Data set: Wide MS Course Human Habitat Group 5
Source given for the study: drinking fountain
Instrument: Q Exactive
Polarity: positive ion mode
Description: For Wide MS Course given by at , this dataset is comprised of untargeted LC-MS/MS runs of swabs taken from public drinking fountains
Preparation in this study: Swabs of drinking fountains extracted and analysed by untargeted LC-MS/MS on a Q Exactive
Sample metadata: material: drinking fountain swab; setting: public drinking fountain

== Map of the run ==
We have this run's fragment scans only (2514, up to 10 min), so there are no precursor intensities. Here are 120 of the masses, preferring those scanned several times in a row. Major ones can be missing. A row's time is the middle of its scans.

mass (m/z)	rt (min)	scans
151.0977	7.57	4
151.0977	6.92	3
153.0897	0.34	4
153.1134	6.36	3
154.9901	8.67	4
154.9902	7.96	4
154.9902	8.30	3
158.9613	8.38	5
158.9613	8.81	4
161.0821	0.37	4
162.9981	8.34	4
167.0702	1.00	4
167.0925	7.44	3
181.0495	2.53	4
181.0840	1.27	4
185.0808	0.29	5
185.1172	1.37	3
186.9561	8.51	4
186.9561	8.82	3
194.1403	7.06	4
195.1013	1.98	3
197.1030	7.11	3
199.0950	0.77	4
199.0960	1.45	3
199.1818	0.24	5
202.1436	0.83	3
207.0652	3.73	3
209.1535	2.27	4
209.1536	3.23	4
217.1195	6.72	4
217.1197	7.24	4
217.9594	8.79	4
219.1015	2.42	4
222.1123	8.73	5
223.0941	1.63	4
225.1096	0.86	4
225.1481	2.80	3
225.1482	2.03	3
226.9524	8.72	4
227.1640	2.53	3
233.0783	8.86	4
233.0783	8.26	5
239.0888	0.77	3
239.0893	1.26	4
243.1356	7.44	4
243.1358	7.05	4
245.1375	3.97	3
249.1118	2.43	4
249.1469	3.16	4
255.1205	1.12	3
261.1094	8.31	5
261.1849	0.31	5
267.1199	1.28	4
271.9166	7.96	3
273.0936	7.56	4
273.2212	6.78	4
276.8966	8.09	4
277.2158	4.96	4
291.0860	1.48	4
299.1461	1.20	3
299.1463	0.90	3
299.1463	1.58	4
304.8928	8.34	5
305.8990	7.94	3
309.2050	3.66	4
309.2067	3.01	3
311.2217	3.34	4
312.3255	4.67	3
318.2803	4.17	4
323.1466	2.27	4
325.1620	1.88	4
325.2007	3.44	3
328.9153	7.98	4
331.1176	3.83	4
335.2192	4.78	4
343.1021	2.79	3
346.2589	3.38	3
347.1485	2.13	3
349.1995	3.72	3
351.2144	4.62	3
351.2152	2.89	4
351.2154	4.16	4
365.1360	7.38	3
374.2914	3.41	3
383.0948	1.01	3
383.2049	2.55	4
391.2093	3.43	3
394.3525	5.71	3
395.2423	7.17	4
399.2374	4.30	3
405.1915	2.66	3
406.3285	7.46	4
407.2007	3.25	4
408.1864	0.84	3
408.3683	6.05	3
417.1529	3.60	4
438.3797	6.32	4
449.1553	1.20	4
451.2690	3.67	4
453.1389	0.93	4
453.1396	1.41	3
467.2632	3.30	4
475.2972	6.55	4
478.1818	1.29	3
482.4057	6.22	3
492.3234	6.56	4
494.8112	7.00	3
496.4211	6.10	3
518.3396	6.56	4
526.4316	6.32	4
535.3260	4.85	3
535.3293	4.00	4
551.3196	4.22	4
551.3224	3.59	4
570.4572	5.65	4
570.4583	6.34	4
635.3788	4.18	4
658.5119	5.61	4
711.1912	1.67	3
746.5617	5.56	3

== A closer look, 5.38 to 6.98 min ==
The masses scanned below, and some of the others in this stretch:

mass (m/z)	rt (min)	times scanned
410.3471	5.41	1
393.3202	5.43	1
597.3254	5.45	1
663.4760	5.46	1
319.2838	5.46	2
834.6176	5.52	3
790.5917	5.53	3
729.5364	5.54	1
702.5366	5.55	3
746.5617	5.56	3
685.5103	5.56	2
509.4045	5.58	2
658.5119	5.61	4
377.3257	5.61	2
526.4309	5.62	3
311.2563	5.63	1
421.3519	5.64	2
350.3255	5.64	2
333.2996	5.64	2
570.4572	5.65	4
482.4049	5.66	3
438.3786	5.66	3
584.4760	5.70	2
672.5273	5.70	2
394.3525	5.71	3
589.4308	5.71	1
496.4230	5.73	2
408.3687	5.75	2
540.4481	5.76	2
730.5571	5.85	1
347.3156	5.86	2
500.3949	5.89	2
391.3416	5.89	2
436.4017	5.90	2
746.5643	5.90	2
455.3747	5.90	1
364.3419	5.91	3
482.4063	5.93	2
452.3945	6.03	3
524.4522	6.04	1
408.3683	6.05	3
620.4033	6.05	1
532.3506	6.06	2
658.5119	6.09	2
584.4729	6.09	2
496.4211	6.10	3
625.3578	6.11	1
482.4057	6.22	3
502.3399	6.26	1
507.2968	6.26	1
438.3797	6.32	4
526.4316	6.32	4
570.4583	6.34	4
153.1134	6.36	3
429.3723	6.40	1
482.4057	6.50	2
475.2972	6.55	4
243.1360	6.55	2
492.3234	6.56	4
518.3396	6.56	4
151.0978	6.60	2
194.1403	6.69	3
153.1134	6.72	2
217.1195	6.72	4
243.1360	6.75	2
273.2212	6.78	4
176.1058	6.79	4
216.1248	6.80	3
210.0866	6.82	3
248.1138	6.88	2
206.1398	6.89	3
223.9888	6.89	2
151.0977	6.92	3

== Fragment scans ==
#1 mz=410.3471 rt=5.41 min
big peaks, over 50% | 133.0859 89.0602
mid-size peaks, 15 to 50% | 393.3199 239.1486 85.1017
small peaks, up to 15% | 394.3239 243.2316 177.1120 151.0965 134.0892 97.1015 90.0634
Tentatively 2-[2-[2-[2-(2-undecoxyethoxy)ethoxy]ethoxy]ethoxy]ethanol, CCCCCCCCCCCOCCOCCOCCOCCOCCO or a related isomer (C21H44O6, [M+NH4]+). Class: Organooxygen compounds.
Assigned peaks: 85.1017: C6H13+; 97.1015: C7H13+; 151.0965: C6H15O4+; 239.1486: C10H23O6+; 393.3199: C21H45O6+ loss of NH3

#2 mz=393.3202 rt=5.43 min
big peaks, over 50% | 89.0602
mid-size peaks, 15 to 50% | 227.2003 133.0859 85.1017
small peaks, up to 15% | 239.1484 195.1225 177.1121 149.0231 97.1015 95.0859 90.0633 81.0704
Elutes with scan 1, and the two masses fit one molecule, C21H44O6, as [M+NH4]+ there and [M+H]+ here. The ion is then C21H45O6+.
Assigned peaks: 81.0704: C6H9+; 85.1017: C6H13+; 95.0859: C7H11+; 97.1015: C7H13+; 195.1225: C8H19O5+; 239.1484: C10H23O6+
Structure candidates for C21H44O6 [M+H]+, most likely first: 2-[2-[2-[2-(2-undecoxyethoxy)ethoxy]ethoxy]ethoxy]ethanol, CCCCCCCCCCCOCCOCCOCCOCCOCCO: 0.51; CCCCCCCCC(C)COCCOCCOCCOCCOCCO: 0.04; CCCCCCCC(C)CCOCCOCCOCCOCCOCCO: 0.03; CCCCCCC(C)CCCOCCOCCOCCOCCOCCO: 0.03; none of these: 0.39

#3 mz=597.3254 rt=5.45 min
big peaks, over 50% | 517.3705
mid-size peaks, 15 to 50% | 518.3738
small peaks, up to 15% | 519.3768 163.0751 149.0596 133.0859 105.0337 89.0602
Precursor loses SO3 to 517.3705. By mass alone: 133.0859 C6H13O3+, 89.0602 C4H9O2+.

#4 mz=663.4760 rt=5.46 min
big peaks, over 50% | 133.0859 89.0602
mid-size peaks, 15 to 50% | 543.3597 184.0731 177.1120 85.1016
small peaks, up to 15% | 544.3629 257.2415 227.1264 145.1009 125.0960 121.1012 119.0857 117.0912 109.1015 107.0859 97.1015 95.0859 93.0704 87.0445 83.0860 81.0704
By mass alone: 133.0859 C6H13O3+, 119.0857 C9H11+, 117.0912 C6H13O2+, 109.1015 C8H13+, 107.0859 C8H11+, 97.1015 C7H13+, 95.0859 C7H11+, 93.0704 C7H9+, 89.0602 C4H9O2+, 87.0445 C4H7O2+, 85.1016 C6H13+, 83.0860 C6H11+, 81.0704 C6H9+.

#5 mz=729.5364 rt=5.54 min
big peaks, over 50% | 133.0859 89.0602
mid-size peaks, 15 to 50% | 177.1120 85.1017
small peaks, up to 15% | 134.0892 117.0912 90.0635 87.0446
Composition C37H77O13+; not identified further.
Assigned peaks: 85.1017: C6H13+; 87.0446: C4H7O2+; 89.0602: C4H9O2+; 117.0912: C6H13O2+; 133.0859: C6H13O3+; 177.1120: C8H17O4+

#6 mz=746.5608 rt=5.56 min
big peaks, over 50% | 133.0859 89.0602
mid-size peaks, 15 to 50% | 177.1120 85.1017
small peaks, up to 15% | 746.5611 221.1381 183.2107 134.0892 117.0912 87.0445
Tentatively CCCCCCCCCCCCCOCCOCCOCCOCCOCCOCCOCCOCCOCCOCCOCCOCCO or a related isomer (C37H76O13, [M+NH4]+).
Assigned peaks: 85.1017: C6H13+; 87.0445: C4H7O2+; 89.0602: C4H9O2+; 117.0912: C6H13O2+; 133.0859: C6H13O3+; 177.1120: C8H17O4+; 183.2107: C13H27+; 221.1381: C10H21O5+; 746.5611: C37H80NO13+ (precursor)
Structure candidates for C37H76O13 [M+NH4]+, most likely first: CCCCCCCCCCCCCOCCOCCOCCOCCOCCOCCOCCOCCOCCOCCOCCOCCO: 0.37; CC(C)CCCCCCCCCCOCCOCCOCCOCCOCCOCCOCCOCCOCCOCCOCCOCCO: 0.04; none of these: 0.59

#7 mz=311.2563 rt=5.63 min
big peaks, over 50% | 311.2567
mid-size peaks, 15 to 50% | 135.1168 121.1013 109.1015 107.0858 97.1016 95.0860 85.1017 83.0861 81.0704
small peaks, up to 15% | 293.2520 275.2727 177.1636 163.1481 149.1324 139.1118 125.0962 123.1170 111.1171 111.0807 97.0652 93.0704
Composition C19H35O3+; not identified further. Class: Glycerolipids.
Assigned peaks: 81.0704: C6H9+; 83.0861: C6H11+; 85.1017: C6H13+; 93.0704: C7H9+; 95.0860: C7H11+; 97.0652: C6H9O+; 97.1016: C7H13+; 107.0858: C8H11+; 109.1015: C8H13+; 111.0807: C7H11O+; 111.1171: C8H15+; 123.1170: C9H15+; 135.1168: C10H15+; 139.1118: C9H15O+; 149.1324: C11H17+; 163.1481: C12H19+; 177.1636: C13H21+; 311.2567: C19H35O3+ (precursor)

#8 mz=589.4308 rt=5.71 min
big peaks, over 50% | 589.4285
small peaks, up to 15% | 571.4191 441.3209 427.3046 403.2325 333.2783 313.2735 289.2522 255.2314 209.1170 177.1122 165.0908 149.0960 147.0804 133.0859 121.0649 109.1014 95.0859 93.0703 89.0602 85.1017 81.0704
Best formula C32H60O9 as [M+H]+; not identified further.
Assigned peaks: 81.0704: C6H9+; 85.1017: C6H13+; 93.0703: C7H9+; 95.0859: C7H11+; 109.1014: C8H13+; 121.0649: C8H9O+; 147.0804: C10H11O+; 165.0908: C10H13O2+; 209.1170: C12H17O3+; 255.2314: C16H31O2+; 289.2522: C20H33O+; 313.2735: C19H37O3+; 403.2325: C20H35O8+; 427.3046: C24H43O6+; 441.3209: C25H45O6+; 571.4191: C32H59O8+ loss of H2O; 589.4285: C32H61O9+ (precursor)

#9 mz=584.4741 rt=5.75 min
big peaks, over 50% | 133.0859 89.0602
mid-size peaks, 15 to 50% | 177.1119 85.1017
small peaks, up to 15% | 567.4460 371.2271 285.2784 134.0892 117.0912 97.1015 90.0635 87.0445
Tentatively CCCCCCCCCCCCCCOCCOCCOCCOCCOCCOCCOCCOCCO or a related isomer (C30H62O9, [M+NH4]+). Class: Organooxygen compounds.
Assigned peaks: 85.1017: C6H13+; 87.0445: C4H7O2+; 89.0602: C4H9O2+; 97.1015: C7H13+; 117.0912: C6H13O2+; 133.0859: C6H13O3+; 177.1119: C8H17O4+; 285.2784: C18H37O2+; 371.2271: C16H35O9+; 567.4460: C30H63O9+ loss of NH3

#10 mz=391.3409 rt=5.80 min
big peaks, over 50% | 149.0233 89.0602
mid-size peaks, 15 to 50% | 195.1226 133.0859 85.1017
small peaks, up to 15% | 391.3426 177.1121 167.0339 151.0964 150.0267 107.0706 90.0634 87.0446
Composition C22H47O5+; not identified further. Class: Organooxygen compounds.
Assigned peaks: 85.1017: C6H13+; 87.0446: C4H7O2+; 107.0706: C4H11O3+; 151.0964: C6H15O4+; 195.1226: C8H19O5+; 391.3426: C22H47O5+ (precursor)

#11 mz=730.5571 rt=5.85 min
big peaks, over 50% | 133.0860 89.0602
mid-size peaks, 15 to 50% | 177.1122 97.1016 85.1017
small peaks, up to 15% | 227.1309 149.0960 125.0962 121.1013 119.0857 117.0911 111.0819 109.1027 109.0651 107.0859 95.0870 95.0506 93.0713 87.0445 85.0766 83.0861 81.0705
By mass alone: 133.0860 C6H13O3+, 119.0857 C9H11+, 117.0911 C6H13O2+, 109.0651 C7H9O+, 107.0859 C8H11+, 97.1016 C7H13+, 89.0602 C4H9O2+, 87.0445 C4H7O2+, 85.1017 C6H13+, 85.0766 C4H9N2+, 83.0861 C6H11+, 81.0705 C6H9+.

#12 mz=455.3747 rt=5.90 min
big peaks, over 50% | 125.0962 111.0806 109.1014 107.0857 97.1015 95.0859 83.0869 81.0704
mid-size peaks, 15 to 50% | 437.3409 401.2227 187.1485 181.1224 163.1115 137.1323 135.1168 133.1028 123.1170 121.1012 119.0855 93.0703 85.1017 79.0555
Best ion formula, uncertain: C27H51O5+. Another ion of the same compound would help confirm this.
Assigned peaks: 81.0704: C6H9+; 85.1017: C6H13+; 93.0703: C7H9+; 95.0859: C7H11+; 97.1015: C7H13+; 107.0857: C8H11+; 109.1014: C8H13+; 111.0806: C7H11O+; 119.0855: C9H11+; 123.1170: C9H15+; 135.1168: C10H15+; 137.1323: C10H17+; 163.1115: C11H15O+; 181.1224: C11H17O2+; 187.1485: C14H19+

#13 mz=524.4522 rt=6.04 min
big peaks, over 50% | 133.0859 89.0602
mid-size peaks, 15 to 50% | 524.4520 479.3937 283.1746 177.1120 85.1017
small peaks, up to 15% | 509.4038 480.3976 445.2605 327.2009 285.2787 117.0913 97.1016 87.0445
Ion C28H62NO7+, likely [M+NH4]+ of C28H58O7; structure open. Class: Organooxygen compounds.
Assigned peaks: 85.1017: C6H13+; 87.0445: C4H7O2+; 97.1016: C7H13+; 117.0913: C6H13O2+; 283.1746: C12H27O7+; 285.2787: C18H37O2+; 479.3937: C26H55O7+ loss of C2H7N; 524.4520: C28H62NO7+ (precursor)
Structure candidates for C28H58O7 [M+NH4]+, most likely first: CCCCCCCCCCCCCCCCOCCOCCOCCOCCOCCOCCO: 0.44; none of these: 0.56

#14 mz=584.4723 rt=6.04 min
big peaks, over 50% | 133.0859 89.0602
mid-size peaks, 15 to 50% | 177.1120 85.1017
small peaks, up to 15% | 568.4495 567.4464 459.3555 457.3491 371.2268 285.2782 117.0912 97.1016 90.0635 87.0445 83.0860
Composition C30H66NO9+; not identified further. Class: Organooxygen compounds.
Assigned peaks: 83.0860: C6H11+; 85.1017: C6H13+; 87.0445: C4H7O2+; 89.0602: C4H9O2+; 97.1016: C7H13+; 117.0912: C6H13O2+; 133.0859: C6H13O3+; 177.1120: C8H17O4+; 285.2782: C18H37O2+; 371.2268: C16H35O9+; 567.4464: C30H63O9+ loss of NH3

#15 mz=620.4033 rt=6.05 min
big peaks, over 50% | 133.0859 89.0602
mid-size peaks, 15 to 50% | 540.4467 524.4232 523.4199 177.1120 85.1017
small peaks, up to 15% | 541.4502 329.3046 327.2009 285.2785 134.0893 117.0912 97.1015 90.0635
[M+NH4]+ of C28H58O11S; probably CCCCCCCCCCCCCCOCCOCCOCCOCCOCCOCCOCCOS(=O)(=O)O or a near isomer. Class: Organic sulfuric acids and derivatives.
Assigned peaks: 85.1017: C6H13+; 89.0602: C4H9O2+; 97.1015: C7H13+; 117.0912: C6H13O2+; 133.0859: C6H13O3+; 177.1120: C8H17O4+; 285.2785: C18H37O2+; 327.2009: C14H31O8+; 329.3046: C20H41O3+; 523.4199: C28H59O8+ loss of H3NO3S

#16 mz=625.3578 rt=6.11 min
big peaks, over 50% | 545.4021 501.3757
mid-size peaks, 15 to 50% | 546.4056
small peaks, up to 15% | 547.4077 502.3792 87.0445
Elutes with scan 15, and together they fit one molecule, C28H58O11S, as [M+NH4]+ there and [M+Na]+ here. Tentatively CCCCCCCCCCCCCCOCCOCCOCCOCCOCCOCCOCCOS(=O)(=O)O or a related isomer (C28H58O11S, [M+Na]+). Class: Organic sulfuric acids and derivatives.
Assigned peaks: 87.0445: C4H7O2+; 501.3757: C26H54NaO7+; 545.4021: C28H58NaO8+ loss of SO3

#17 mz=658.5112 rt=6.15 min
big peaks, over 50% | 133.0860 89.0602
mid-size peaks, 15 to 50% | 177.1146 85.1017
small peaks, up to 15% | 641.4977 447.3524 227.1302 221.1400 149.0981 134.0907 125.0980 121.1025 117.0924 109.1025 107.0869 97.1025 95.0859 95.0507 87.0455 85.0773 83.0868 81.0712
Composition C33H72NO11+; not identified further. Class: Organooxygen compounds.
Assigned peaks: 85.1017: C6H13+; 89.0602: C4H9O2+; 95.0859: C7H11+; 133.0860: C6H13O3+; 177.1146: C11H15NO+•

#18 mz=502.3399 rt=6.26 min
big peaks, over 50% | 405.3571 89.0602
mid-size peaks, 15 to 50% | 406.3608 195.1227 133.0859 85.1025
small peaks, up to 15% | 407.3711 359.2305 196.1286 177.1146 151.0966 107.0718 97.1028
Tentatively CCCCCCCCCCCCCCCOCCOCCOCCOCCOS(=O)(=O)O or a related isomer (C23H48O8S, [M+NH4]+). Class: Organic sulfuric acids and derivatives.
Assigned peaks: 89.0602: C4H9O2+; 133.0859: C6H13O3+; 151.0966: C6H15O4+; 195.1227: C8H19O5+; 405.3571: C23H49O5+ loss of H3NO3S

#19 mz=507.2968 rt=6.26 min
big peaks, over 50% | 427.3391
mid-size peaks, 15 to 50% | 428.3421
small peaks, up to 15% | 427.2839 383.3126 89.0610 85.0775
Elutes with scan 18, and the two masses fit one molecule, C23H48O8S, as [M+NH4]+ there and [M+Na]+ here. Tentatively CCCCCCCCCCCCCCCOCCOCCOCCOCCOS(=O)(=O)O or a related isomer (C23H48O8S, [M+Na]+). Class: Organic sulfuric acids and derivatives.
Assigned peaks: 383.3126: C21H44NaO4+; 427.2839: C22H44NaO4S+ loss of CH4O4; 427.3391: C23H48NaO5+ loss of SO3

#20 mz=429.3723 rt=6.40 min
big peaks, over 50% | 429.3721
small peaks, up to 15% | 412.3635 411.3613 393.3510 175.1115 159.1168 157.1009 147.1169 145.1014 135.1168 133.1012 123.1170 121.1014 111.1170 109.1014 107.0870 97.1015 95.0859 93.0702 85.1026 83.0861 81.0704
Ion C29H49O2+, likely [M+H]+ of C29H48O2; structure open. Class: Steroids and steroid derivatives.
Assigned peaks: 81.0704: C6H9+; 83.0861: C6H11+; 93.0702: C7H9+; 95.0859: C7H11+; 97.1015: C7H13+; 109.1014: C8H13+; 111.1170: C8H15+; 123.1170: C9H15+; 133.1012: C10H13+; 135.1168: C10H15+; 145.1014: C11H13+; 147.1169: C11H15+; 157.1009: C12H13+; 159.1168: C12H15+; 175.1115: C12H15O+; 393.3510: C29H45+ loss of 2 H2O; 411.3613: C29H47O+ loss of H2O; 429.3721: C29H49O2+ (precursor)
Structure candidates for C29H48O2 [M+H]+, most likely first: CCC(CCC(C)C1CCC2C3C(=O)C=C4CC(O)CCC4(C)C3CCC12C)C(C)C: 0.46; Stigmastane-3,6-dione, CCC(CCC(C)C1CCC2C3CC(=O)C4CC(=O)CCC4(C)C3CCC12C)C(C)C: 0.08; CCC(CCC(C)C1CCC2C3C(C=O)=C4CC(O)CCC4(C)C3CCC12C)C(C)C: 0.04; CCC(CCC(C)C1CCC2C3C(=O)C(=O)C4CCCCC4(C)C3CCC12C)C(C)C: 0.03; none of these: 0.39

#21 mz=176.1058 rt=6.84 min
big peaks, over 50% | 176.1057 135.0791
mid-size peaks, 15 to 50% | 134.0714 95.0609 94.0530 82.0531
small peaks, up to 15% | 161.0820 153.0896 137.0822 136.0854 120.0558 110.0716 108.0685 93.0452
By mass alone: 161.0820 C8H9N4+, 134.0714 C7H8N3+.

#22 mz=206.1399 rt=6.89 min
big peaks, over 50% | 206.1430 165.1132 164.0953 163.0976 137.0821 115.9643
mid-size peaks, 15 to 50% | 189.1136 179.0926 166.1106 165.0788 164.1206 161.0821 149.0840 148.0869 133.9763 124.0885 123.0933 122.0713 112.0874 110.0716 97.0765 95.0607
Precursor loses NH3 to 189.1136, C2H7N to 161.0821. By mass alone: 163.0976 C8H11N4+, 161.0821 C8H9N4+, 148.0869 C8H10N3+, 137.0821 C6H9N4+, 122.0713 C6H8N3+, 110.0716 C5H8N3+, 97.0765 C5H9N2+, 95.0607 C5H7N2+.

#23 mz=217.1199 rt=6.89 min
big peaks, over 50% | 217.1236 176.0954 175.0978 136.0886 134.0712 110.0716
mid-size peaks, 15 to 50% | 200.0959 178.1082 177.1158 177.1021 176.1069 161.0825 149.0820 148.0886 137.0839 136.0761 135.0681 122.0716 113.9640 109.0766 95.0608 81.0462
By mass alone: 161.0825 C8H9N4+, 149.0820 C7H9N4+, 134.0712 C7H8N3+, 122.0716 C6H8N3+, 110.0716 C5H8N3+, 109.0766 C6H9N2+, 95.0608 C5H7N2+.

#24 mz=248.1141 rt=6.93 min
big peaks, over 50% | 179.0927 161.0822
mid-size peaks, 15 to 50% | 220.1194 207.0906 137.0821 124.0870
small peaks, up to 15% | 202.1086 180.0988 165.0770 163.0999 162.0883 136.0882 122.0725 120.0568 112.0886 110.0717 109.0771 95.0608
Candidate ion formulas, none certain: C11H14N5O2+ 0.89. Top candidate: [M+H]+ of C11H13N5O2. If C11H14N5O2+: fragments: 220.1194 C10H14N5O+, 202.1086 C10H12N5+, 179.0927 C8H11N4O+, 165.0770 C7H9N4O+, 161.0822 C8H9N4+, 137.0821 C6H9N4+, 124.0870 C6H10N3+, 110.0717 C5H8N3+, 95.0608 C5H7N2+. Precursor loses CO to 220.1194, CH2O2 to 202.1086.

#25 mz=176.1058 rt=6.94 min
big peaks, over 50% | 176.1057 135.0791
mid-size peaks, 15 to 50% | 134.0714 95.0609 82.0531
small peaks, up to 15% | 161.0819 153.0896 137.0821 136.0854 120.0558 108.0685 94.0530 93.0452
By mass alone: 134.0714 C7H8N3+.

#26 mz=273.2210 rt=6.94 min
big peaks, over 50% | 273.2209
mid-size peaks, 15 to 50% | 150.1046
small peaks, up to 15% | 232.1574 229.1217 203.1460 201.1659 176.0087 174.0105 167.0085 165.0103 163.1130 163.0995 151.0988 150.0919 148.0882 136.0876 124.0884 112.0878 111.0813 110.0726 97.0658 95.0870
Best ion formula, uncertain: C19H29O+. The call may need more than this one scan.

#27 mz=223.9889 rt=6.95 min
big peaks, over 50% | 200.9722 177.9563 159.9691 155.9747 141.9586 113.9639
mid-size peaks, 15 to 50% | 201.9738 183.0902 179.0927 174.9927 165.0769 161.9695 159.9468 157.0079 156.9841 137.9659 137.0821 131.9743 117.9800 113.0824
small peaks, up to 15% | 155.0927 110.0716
Reads as inorganic or metal-containing ion.

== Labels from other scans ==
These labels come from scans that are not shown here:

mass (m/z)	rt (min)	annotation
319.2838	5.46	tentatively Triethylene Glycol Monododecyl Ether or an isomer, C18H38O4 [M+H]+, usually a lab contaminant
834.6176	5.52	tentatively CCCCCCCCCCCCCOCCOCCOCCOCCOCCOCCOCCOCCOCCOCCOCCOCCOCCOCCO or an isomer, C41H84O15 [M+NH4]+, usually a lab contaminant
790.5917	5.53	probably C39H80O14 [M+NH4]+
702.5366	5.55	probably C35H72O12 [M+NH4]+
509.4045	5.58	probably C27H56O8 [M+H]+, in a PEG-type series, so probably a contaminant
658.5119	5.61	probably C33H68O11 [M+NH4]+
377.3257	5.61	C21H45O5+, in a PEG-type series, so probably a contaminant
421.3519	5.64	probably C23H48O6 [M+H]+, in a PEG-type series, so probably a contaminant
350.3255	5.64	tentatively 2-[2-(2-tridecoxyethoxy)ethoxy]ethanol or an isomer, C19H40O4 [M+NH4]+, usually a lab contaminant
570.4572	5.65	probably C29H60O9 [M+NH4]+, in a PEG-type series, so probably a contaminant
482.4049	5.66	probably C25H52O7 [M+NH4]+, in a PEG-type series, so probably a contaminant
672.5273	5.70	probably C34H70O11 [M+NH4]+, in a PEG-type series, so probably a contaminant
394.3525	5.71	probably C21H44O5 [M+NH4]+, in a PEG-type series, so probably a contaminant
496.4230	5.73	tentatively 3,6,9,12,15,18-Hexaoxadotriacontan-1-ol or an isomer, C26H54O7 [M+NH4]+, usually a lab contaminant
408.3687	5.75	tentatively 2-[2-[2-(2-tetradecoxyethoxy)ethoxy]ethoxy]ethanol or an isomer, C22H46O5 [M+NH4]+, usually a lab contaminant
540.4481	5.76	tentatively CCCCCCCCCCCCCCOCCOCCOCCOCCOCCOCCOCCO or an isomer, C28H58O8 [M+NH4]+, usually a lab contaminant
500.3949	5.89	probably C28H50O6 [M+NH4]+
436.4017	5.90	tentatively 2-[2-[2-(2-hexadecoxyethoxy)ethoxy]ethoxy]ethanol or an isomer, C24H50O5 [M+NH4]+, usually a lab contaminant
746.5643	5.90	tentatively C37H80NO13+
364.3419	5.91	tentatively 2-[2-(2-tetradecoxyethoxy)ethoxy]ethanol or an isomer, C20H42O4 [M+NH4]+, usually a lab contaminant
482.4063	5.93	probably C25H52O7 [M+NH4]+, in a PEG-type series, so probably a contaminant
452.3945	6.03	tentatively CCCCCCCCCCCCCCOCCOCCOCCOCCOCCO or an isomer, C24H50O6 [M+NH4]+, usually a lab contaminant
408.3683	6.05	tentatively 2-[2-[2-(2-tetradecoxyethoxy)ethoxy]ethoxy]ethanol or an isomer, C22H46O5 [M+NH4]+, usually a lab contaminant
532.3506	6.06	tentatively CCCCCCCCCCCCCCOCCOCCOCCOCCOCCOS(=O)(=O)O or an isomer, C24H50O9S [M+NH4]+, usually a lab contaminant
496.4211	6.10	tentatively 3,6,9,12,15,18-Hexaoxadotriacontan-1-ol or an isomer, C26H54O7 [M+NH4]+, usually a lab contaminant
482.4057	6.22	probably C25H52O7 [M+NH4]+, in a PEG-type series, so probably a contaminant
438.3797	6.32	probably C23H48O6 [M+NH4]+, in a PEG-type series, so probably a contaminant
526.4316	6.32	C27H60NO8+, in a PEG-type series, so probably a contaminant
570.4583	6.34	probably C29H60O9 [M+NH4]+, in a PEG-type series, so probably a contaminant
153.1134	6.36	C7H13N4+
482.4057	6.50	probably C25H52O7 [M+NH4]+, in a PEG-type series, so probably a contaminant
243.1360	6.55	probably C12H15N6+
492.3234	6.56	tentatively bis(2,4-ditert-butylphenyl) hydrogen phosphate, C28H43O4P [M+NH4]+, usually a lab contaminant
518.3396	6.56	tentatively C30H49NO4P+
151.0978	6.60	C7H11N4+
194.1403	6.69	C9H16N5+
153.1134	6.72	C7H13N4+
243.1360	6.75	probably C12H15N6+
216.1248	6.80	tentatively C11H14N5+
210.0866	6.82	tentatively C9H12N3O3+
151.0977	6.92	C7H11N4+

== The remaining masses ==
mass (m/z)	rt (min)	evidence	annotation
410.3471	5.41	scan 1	tentatively 2-[2-[2-[2-(2-undecoxyethoxy)ethoxy]ethoxy]ethoxy]ethanol or an isomer, C21H44O6 [M+NH4]+, usually a lab contaminant
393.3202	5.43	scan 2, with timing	probably [M+H]+ of the molecule that gives 410.3471 (C21H44O6), usually a lab contaminant
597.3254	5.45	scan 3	unlabelled
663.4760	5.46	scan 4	unlabelled
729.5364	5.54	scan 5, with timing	probably [M+H]+ of the molecule that gives 746.5617 (C37H76O13), usually a lab contaminant
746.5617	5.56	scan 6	tentatively CCCCCCCCCCCCCOCCOCCOCCOCCOCCOCCOCCOCCOCCOCCOCCOCCO or an isomer, C37H76O13 [M+NH4]+, usually a lab contaminant
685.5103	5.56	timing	probably [M+H]+ of the molecule that gives 702.5366 (C35H72O12)
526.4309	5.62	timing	probably [M+NH4]+ of the molecule that gives 509.4045 (C27H56O8), in a PEG-type series, so probably a contaminant
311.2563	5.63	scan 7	C19H35O3+
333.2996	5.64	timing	probably [M+H]+ of the molecule that gives 350.3255 (tentatively 2-[2-(2-tridecoxyethoxy)ethoxy]ethanol or an isomer), usually a lab contaminant
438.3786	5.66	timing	probably [M+NH4]+ of the molecule that gives 421.3519 (C23H48O6), in a PEG-type series, so probably a contaminant
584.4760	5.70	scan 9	tentatively CCCCCCCCCCCCCCOCCOCCOCCOCCOCCOCCOCCOCCO or an isomer, C30H62O9 [M+NH4]+, usually a lab contaminant
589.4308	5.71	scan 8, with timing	probably C32H60O9 [M+H]+, though it may just be [M+Na]+ of the molecule that gives 584.4760 (tentatively CCCCCCCCCCCCCCOCCOCCOCCOCCOCCOCCOCCOCCO or an isomer), usually a lab contaminant
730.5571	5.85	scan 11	unlabelled
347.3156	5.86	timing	probably [M+H]+ of the molecule that gives 364.3419 (tentatively 2-[2-(2-tetradecoxyethoxy)ethoxy]ethanol or an isomer), usually a lab contaminant
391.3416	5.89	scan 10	C22H47O5+
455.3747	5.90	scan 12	tentatively C27H51O5+
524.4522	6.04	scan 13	probably C28H58O7 [M+NH4]+
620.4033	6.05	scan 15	likely CCCCCCCCCCCCCCOCCOCCOCCOCCOCCOCCOCCOS(=O)(=O)O or an isomer, C28H58O11S [M+NH4]+, usually a lab contaminant
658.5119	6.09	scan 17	C33H72NO11+
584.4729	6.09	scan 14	C30H66NO9+, in a PEG-type series, so probably a contaminant
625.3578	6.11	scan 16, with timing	probably [M+Na]+ of the molecule that gives 620.4033 (C28H58O11S), usually a lab contaminant
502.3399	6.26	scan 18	tentatively CCCCCCCCCCCCCCCOCCOCCOCCOCCOS(=O)(=O)O or an isomer, C23H48O8S [M+NH4]+, usually a lab contaminant
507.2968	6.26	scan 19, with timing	probably [M+Na]+ of the molecule that gives 502.3399 (tentatively CCCCCCCCCCCCCCCOCCOCCOCCOCCOS(=O)(=O)O or an isomer), usually a lab contaminant
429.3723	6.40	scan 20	probably C29H48O2 [M+H]+
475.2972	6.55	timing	probably [M+H]+ of the molecule that gives 492.3234 (C28H43O4P), usually a lab contaminant
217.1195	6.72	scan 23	unlabelled
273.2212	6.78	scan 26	tentatively C19H29O+
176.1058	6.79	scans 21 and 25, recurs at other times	unlabelled (perhaps background, or a peak's tail)
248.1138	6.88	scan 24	unlabelled
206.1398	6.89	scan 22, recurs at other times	unlabelled (perhaps background, or a peak's tail)
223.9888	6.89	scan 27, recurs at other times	probably an inorganic or metal-containing ion (perhaps background, or a peak's tail)

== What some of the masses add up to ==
- At 5.41 min, 2 masses probably come from one molecule, tentatively 2-[2-[2-[2-(2-undecoxyethoxy)ethoxy]ethoxy]ethoxy]ethanol or an isomer (C21H44O6), usually a lab contaminant: 410.3471 [M+NH4]+ and 393.3202 [M+H]+.
- At 5.55 min, 2 masses probably come from one molecule, C35H72O12: 702.5366 [M+NH4]+ and 685.5103 [M+H]+.
- At 5.56 min, 2 masses probably come from one molecule, tentatively CCCCCCCCCCCCCOCCOCCOCCOCCOCCOCCOCCOCCOCCOCCOCCOCCO or an isomer (C37H76O13), usually a lab contaminant: 746.5617 [M+NH4]+ and 729.5364 [M+H]+.
- At 5.58 min, 2 masses probably come from one molecule, C27H56O8, in a PEG-type series, so probably a contaminant: 509.4045 [M+H]+ and 526.4309 [M+NH4]+.
- At 5.64 min, 2 masses probably come from one molecule, C23H48O6, in a PEG-type series, so probably a contaminant: 421.3519 [M+H]+ and 438.3786 [M+NH4]+.
- At 5.64 min, 2 masses probably come from one molecule, tentatively 2-[2-(2-tridecoxyethoxy)ethoxy]ethanol or an isomer (C19H40O4), usually a lab contaminant: 350.3255 [M+NH4]+ and 333.2996 [M+H]+.
- At 5.91 min, 2 masses probably come from one molecule, tentatively 2-[2-(2-tetradecoxyethoxy)ethoxy]ethanol or an isomer (C20H42O4), usually a lab contaminant: 364.3419 [M+NH4]+ and 347.3156 [M+H]+.
- At 6.05 min, 2 masses probably come from one molecule, likely CCCCCCCCCCCCCCOCCOCCOCCOCCOCCOCCOCCOS(=O)(=O)O or an isomer (C28H58O11S), usually a lab contaminant: 620.4033 [M+NH4]+ and 625.3578 [M+Na]+.
- At 6.26 min, 2 masses probably come from one molecule, tentatively CCCCCCCCCCCCCCCOCCOCCOCCOCCOS(=O)(=O)O or an isomer (C23H48O8S), usually a lab contaminant: 502.3399 [M+NH4]+ and 507.2968 [M+Na]+.
- At 6.56 min, 2 masses probably come from one molecule, tentatively bis(2,4-ditert-butylphenyl) hydrogen phosphate (C28H43O4P), usually a lab contaminant: 492.3234 [M+NH4]+ and 475.2972 [M+H]+.